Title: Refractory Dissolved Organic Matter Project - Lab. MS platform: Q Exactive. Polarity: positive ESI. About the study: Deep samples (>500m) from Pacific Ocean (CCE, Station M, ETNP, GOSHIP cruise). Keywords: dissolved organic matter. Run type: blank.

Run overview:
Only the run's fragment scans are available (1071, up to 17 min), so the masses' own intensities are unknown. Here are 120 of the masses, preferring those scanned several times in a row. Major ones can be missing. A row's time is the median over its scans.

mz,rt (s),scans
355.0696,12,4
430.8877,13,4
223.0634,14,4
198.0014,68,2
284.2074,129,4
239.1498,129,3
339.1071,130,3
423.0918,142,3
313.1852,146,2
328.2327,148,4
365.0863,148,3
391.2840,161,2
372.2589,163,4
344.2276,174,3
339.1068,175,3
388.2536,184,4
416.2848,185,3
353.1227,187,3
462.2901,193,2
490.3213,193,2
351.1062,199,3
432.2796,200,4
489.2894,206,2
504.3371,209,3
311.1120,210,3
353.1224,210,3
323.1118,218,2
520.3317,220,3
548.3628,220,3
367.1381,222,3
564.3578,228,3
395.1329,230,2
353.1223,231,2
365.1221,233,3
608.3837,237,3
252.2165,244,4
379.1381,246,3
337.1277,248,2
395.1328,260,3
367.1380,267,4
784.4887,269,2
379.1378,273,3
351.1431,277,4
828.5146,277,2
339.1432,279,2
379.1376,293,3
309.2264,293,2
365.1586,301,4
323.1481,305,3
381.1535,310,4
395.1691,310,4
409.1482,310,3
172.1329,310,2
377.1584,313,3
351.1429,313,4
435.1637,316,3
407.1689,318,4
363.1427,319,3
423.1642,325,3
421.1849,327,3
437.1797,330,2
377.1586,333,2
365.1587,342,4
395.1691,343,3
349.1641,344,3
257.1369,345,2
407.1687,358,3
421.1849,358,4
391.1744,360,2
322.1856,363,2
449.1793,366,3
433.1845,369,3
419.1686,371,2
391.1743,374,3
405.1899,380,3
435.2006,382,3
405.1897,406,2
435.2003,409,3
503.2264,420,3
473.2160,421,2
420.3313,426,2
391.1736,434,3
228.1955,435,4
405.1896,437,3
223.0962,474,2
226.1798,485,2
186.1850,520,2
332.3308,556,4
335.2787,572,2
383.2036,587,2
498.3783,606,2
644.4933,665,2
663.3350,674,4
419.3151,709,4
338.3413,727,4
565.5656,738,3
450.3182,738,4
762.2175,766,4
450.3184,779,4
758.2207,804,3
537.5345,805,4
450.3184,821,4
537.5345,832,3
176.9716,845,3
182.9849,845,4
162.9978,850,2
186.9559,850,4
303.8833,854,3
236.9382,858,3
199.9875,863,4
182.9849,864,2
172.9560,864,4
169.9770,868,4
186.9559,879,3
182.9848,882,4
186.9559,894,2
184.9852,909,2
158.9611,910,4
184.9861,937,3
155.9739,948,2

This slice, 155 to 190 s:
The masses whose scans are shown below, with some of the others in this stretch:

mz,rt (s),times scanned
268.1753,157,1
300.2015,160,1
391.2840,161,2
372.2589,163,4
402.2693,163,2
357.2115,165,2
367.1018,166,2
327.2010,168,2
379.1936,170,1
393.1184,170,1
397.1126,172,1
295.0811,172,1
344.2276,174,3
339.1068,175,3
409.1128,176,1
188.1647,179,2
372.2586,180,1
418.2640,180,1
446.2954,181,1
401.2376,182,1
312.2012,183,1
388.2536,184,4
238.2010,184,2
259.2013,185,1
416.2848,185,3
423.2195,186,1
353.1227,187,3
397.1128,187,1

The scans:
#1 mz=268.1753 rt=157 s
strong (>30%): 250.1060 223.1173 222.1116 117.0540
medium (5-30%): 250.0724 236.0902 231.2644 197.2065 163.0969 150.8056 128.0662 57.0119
Precursor loses C2H7N to 223.1173. Small ions: 163.0969 C8H11N4+.

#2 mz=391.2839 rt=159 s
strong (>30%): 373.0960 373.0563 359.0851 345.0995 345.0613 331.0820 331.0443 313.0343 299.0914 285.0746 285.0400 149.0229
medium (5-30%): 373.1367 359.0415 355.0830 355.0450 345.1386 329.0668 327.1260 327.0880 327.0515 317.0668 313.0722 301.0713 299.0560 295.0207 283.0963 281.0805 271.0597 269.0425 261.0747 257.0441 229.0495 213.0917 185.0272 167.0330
Tentative composition C24H39O4+.

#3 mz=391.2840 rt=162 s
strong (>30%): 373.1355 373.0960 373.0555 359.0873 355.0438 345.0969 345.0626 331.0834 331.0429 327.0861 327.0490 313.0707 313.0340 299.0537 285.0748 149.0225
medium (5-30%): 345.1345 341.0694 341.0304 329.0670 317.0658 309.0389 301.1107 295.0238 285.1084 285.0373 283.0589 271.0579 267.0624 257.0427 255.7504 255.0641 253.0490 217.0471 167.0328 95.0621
Tentative composition C24H39O4+.

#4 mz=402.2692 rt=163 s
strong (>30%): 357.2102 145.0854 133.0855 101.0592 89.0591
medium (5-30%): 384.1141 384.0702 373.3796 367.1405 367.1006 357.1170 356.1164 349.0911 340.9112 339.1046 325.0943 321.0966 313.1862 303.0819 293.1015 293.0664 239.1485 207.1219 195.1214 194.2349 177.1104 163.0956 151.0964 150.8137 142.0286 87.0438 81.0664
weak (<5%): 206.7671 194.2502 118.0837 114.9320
C17H40NO9+; most likely C17H36O9 as [M+NH4]+. No structure assigned.
Fragment ions:
87.0438 = C4H7O2+
89.0591 = C4H9O2+
101.0592 = C5H9O2+
133.0855 = C6H13O3+
145.0854 = C7H13O3+
151.0964 = C6H15O4+
163.0956 = C7H15O4+
177.1104 = C8H17O4+
195.1214 = C8H19O5+
207.1219 = C9H19O5+
239.1485 = C10H23O6+
357.2102 = C15H33O9+

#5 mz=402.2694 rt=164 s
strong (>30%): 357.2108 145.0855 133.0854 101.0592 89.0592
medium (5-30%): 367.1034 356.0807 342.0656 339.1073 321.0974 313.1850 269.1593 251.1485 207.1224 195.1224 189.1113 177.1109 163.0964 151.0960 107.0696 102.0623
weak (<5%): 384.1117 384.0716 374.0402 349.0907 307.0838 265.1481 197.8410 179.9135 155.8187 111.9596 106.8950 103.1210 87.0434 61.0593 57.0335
C17H40NO9+; most likely C17H36O9 as [M+NH4]+. No structure assigned.
Fragment ions:
57.0335 = C3H5O+
87.0434 = C4H7O2+
89.0592 = C4H9O2+
101.0592 = C5H9O2+
107.0696 = C4H11O3+
133.0854 = C6H13O3+
145.0855 = C7H13O3+
151.0960 = C6H15O4+
163.0964 = C7H15O4+
177.1109 = C8H17O4+
189.1113 = C9H17O4+
195.1224 = C8H19O5+
207.1224 = C9H19O5+
269.1593 = C11H25O7+
313.1850 = C13H29O8+
357.2108 = C15H33O9+

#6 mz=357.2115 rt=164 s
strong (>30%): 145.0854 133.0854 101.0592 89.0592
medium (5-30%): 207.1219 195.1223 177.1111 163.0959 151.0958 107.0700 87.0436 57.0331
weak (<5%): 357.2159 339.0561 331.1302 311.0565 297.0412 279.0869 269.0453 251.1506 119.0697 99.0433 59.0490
C15H33O9+; most likely C15H32O9 as [M+H]+. No structure assigned. Likely class: Glycerolipids.
Possible structures for C15H32O9 [M+H]+ (probability):
1,3-bis[2-[2-(2-hydroxyethoxy)ethoxy]ethoxy]propan-2-ol, OCCOCCOCCOCC(O)COCCOCCOCCO, p=0.10
OCCOCCOCCOCCOCC(O)COCCOCCO (in silico), p=0.07
something else, p=0.83
Fragment ions:
57.0331 = C3H5O+
87.0436 = C4H7O2+
89.0592 = C4H9O2+
101.0592 = C5H9O2+
107.0700 = C4H11O3+
133.0854 = C6H13O3+
145.0854 = C7H13O3+
151.0958 = C6H15O4+
163.0959 = C7H15O4+
177.1111 = C8H17O4+
195.1223 = C8H19O5+
207.1219 = C9H19O5+

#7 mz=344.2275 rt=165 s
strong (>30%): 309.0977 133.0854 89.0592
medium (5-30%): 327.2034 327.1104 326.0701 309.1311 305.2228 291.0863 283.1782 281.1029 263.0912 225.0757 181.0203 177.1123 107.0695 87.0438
[M+NH4]+ of C14H30O8; probably heptaethylene glycol, OCCOCCOCCOCCOCCOCCOCCO or a near isomer.
Possible structures for C14H30O8 [M+NH4]+ (probability):
heptaethylene glycol, OCCOCCOCCOCCOCCOCCOCCO, p=0.14
something else, p=0.86
Fragment ions:
87.0438 = C4H7O2+
89.0592 = C4H9O2+
107.0695 = C4H11O3+
133.0854 = C6H13O3+
177.1123 = C8H17O4+

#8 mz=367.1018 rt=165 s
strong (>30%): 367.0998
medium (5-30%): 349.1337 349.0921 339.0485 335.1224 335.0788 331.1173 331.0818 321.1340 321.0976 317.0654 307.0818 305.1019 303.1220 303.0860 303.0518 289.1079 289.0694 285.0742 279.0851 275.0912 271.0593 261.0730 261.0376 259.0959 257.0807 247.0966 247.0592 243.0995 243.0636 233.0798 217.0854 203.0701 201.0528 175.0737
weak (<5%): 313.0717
Tentative composition C17H19O9+.

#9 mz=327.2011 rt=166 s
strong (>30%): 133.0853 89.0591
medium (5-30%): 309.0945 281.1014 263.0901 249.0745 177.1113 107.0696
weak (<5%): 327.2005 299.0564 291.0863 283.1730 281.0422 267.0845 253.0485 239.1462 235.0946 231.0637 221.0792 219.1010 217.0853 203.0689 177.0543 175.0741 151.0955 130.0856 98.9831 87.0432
[M+H]+ of C14H30O8; a weak lead is heptaethylene glycol, OCCOCCOCCOCCOCCOCCOCCO or something close to it.
Possible structures for C14H30O8 [M+H]+ (probability):
heptaethylene glycol, OCCOCCOCCOCCOCCOCCOCCO, p=0.13
something else, p=0.87
Fragment ions:
89.0591 = C4H9O2+
107.0696 = C4H11O3+
133.0853 = C6H13O3+
177.1113 = C8H17O4+
327.2005 = precursor

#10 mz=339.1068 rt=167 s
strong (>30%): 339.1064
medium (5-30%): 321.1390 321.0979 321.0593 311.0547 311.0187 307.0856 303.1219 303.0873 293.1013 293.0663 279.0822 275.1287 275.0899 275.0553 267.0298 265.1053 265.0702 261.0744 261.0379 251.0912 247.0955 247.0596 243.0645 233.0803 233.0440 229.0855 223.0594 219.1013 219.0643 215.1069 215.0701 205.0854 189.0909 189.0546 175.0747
The ion is C16H19O8+.
Fragment ions:
175.0747 = C11H11O2+
189.0546 = C11H9O3+
189.0909 = C12H13O2+
205.0854 = C12H13O3+
215.0701 = C13H11O3+
219.0643 = C12H11O4+
219.1013 = C13H15O3+
223.0594 = C11H11O5+
229.0855 = C14H13O3+
233.0440 = C12H9O5+
233.0803 = C13H13O4+
243.0645 = C14H11O4+
247.0596 = C13H11O5+
247.0955 = C14H15O4+
251.0912 = C13H15O5+
261.0379 = C13H9O6+
261.0744 = C14H13O5+
265.0702 = C13H13O6+
265.1053 = C14H17O5+
275.0899 = C15H15O5+
293.1013 = C15H17O6+
339.1064 = precursor

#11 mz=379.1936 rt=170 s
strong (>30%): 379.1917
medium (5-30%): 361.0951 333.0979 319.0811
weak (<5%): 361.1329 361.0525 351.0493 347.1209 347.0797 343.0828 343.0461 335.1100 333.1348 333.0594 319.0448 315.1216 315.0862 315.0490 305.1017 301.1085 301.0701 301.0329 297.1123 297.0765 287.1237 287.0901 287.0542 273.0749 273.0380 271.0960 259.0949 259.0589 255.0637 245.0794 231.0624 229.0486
Appears at about the same time as scan 6, and the two masses fit one molecule, C15H32O9, as [M+H]+ there and [M+Na]+ here. The ion is then C15H32NaO9+.

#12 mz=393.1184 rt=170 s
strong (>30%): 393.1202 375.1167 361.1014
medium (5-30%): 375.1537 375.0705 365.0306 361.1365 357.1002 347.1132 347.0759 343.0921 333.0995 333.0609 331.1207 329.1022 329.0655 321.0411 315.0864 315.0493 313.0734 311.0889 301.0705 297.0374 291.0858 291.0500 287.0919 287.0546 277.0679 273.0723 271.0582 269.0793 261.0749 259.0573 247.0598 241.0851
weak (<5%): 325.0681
Precursor loses CH2O2 to 347.1132, C2H6O to 347.0759, CH2O2 + H2O to 329.1022.

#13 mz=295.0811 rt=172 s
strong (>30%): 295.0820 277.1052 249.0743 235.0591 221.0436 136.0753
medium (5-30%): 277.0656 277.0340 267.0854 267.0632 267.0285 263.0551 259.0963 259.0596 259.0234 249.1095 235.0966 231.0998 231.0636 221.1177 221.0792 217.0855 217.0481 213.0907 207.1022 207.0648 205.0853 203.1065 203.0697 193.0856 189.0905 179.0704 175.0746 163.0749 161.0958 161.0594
Precursor loses CH2O2 to 249.0743, C2H4O2 to 235.0591, CH2O2 + H2O to 231.0636, C2H2O3 to 221.0792. Small ions: 136.0753 C8H10NO+. Possible markers: 136.0753 (tyrosine immonium).

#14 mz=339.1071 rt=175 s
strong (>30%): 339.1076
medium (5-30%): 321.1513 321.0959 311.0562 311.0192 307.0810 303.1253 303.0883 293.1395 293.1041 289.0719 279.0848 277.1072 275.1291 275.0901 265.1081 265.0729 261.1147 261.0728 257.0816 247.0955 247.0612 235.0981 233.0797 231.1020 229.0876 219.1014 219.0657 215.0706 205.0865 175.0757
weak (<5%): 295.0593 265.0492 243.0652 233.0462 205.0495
Precursor loses H2O to 321.0959, CH4O to 307.0810, C2H4O2 to 279.0848, CH2O2 + H2O to 275.0901.

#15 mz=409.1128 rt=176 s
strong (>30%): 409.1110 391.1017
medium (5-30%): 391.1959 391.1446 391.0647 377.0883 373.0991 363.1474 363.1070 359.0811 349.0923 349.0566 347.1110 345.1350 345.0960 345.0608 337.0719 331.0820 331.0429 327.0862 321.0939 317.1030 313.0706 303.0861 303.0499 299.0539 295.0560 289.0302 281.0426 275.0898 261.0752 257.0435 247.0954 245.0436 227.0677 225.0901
Precursor loses H2O to 391.1017, CH2O2 to 363.1070, CH2O2 + H2O to 345.0960.

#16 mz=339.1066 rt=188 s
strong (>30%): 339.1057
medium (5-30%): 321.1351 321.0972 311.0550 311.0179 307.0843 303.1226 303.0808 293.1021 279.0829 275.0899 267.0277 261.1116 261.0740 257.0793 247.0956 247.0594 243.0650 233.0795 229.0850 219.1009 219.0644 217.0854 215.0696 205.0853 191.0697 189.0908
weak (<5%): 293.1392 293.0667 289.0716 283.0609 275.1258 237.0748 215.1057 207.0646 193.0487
C16H19O8+; most likely C16H18O8 as [M+H]+. No structure assigned.
Possible structures for C16H18O8 [M+H]+ (probability):
COC(=O)C1(O)OC2CC13C(=CC(=O)C3C)C1(C)COC(=O)C21O, p=0.43
something else, p=0.57
Fragment ions:
189.0908 = C12H13O2+
191.0697 = C11H11O3+
193.0487 = C10H9O4+
205.0853 = C12H13O3+
207.0646 = C11H11O4+
215.0696 = C13H11O3+
215.1057 = C14H15O2+
217.0854 = C13H13O3+
219.0644 = C12H11O4+
219.1009 = C13H15O3+
229.0850 = C14H13O3+
233.0795 = C13H13O4+
237.0748 = C12H13O5+
243.0650 = C14H11O4+
247.0594 = C13H11O5+
247.0956 = C14H15O4+
257.0793 = C15H13O4+
261.0740 = C14H13O5+
261.1116 = C15H17O4+
275.0899 = C15H15O5+
339.1057 = precursor

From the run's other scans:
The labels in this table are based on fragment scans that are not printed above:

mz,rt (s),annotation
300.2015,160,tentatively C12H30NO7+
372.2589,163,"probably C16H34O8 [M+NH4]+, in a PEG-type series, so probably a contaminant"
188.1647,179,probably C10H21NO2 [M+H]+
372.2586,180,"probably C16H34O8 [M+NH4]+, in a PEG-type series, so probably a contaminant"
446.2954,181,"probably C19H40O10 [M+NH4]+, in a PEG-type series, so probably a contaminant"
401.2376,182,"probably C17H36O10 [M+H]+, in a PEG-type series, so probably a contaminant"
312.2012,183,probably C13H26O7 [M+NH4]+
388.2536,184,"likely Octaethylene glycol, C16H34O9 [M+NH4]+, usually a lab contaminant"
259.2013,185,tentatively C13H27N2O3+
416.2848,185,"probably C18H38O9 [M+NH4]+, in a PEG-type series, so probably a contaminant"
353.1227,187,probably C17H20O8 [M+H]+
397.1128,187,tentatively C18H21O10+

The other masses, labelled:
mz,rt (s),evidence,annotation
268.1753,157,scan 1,unassigned
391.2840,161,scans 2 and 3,tentatively C24H39O4+
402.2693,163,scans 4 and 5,"probably C17H36O9 [M+NH4]+, in a PEG-type series, so probably a contaminant"
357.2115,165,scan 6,"probably C15H32O9 [M+H]+, in a PEG-type series, so probably a contaminant"
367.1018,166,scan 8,tentatively C17H19O9+
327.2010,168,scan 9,"tentatively heptaethylene glycol or an isomer, C14H30O8 [M+H]+, usually a lab contaminant"
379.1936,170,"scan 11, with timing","probably [M+Na]+ of the molecule that gives 357.2115 (C15H32O9), in a PEG-type series, so probably a contaminant"
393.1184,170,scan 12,unassigned
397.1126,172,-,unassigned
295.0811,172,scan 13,unassigned
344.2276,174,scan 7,"likely heptaethylene glycol or an isomer, C14H30O8 [M+NH4]+, usually a lab contaminant"
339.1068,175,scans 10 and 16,probably C16H18O8 [M+H]+
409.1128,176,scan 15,unassigned
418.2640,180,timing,"probably [M+NH4]+ of the molecule that gives 401.2376 (C17H36O10), in a PEG-type series, so probably a contaminant"
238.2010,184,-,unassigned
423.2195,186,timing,"probably [M+Na]+ of the molecule that gives 401.2376 (C17H36O10), in a PEG-type series, so probably a contaminant"

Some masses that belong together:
- At 165 s, 2 masses probably come from one molecule, C15H32O9, in a PEG-type series, so probably a contaminant: 357.2115 [M+H]+ and 379.1936 [M+Na]+.
- At 182 s, 3 masses probably come from one molecule, C17H36O10, in a PEG-type series, so probably a contaminant: 401.2376 [M+H]+, 423.2195 [M+Na]+ and 418.2640 [M+NH4]+.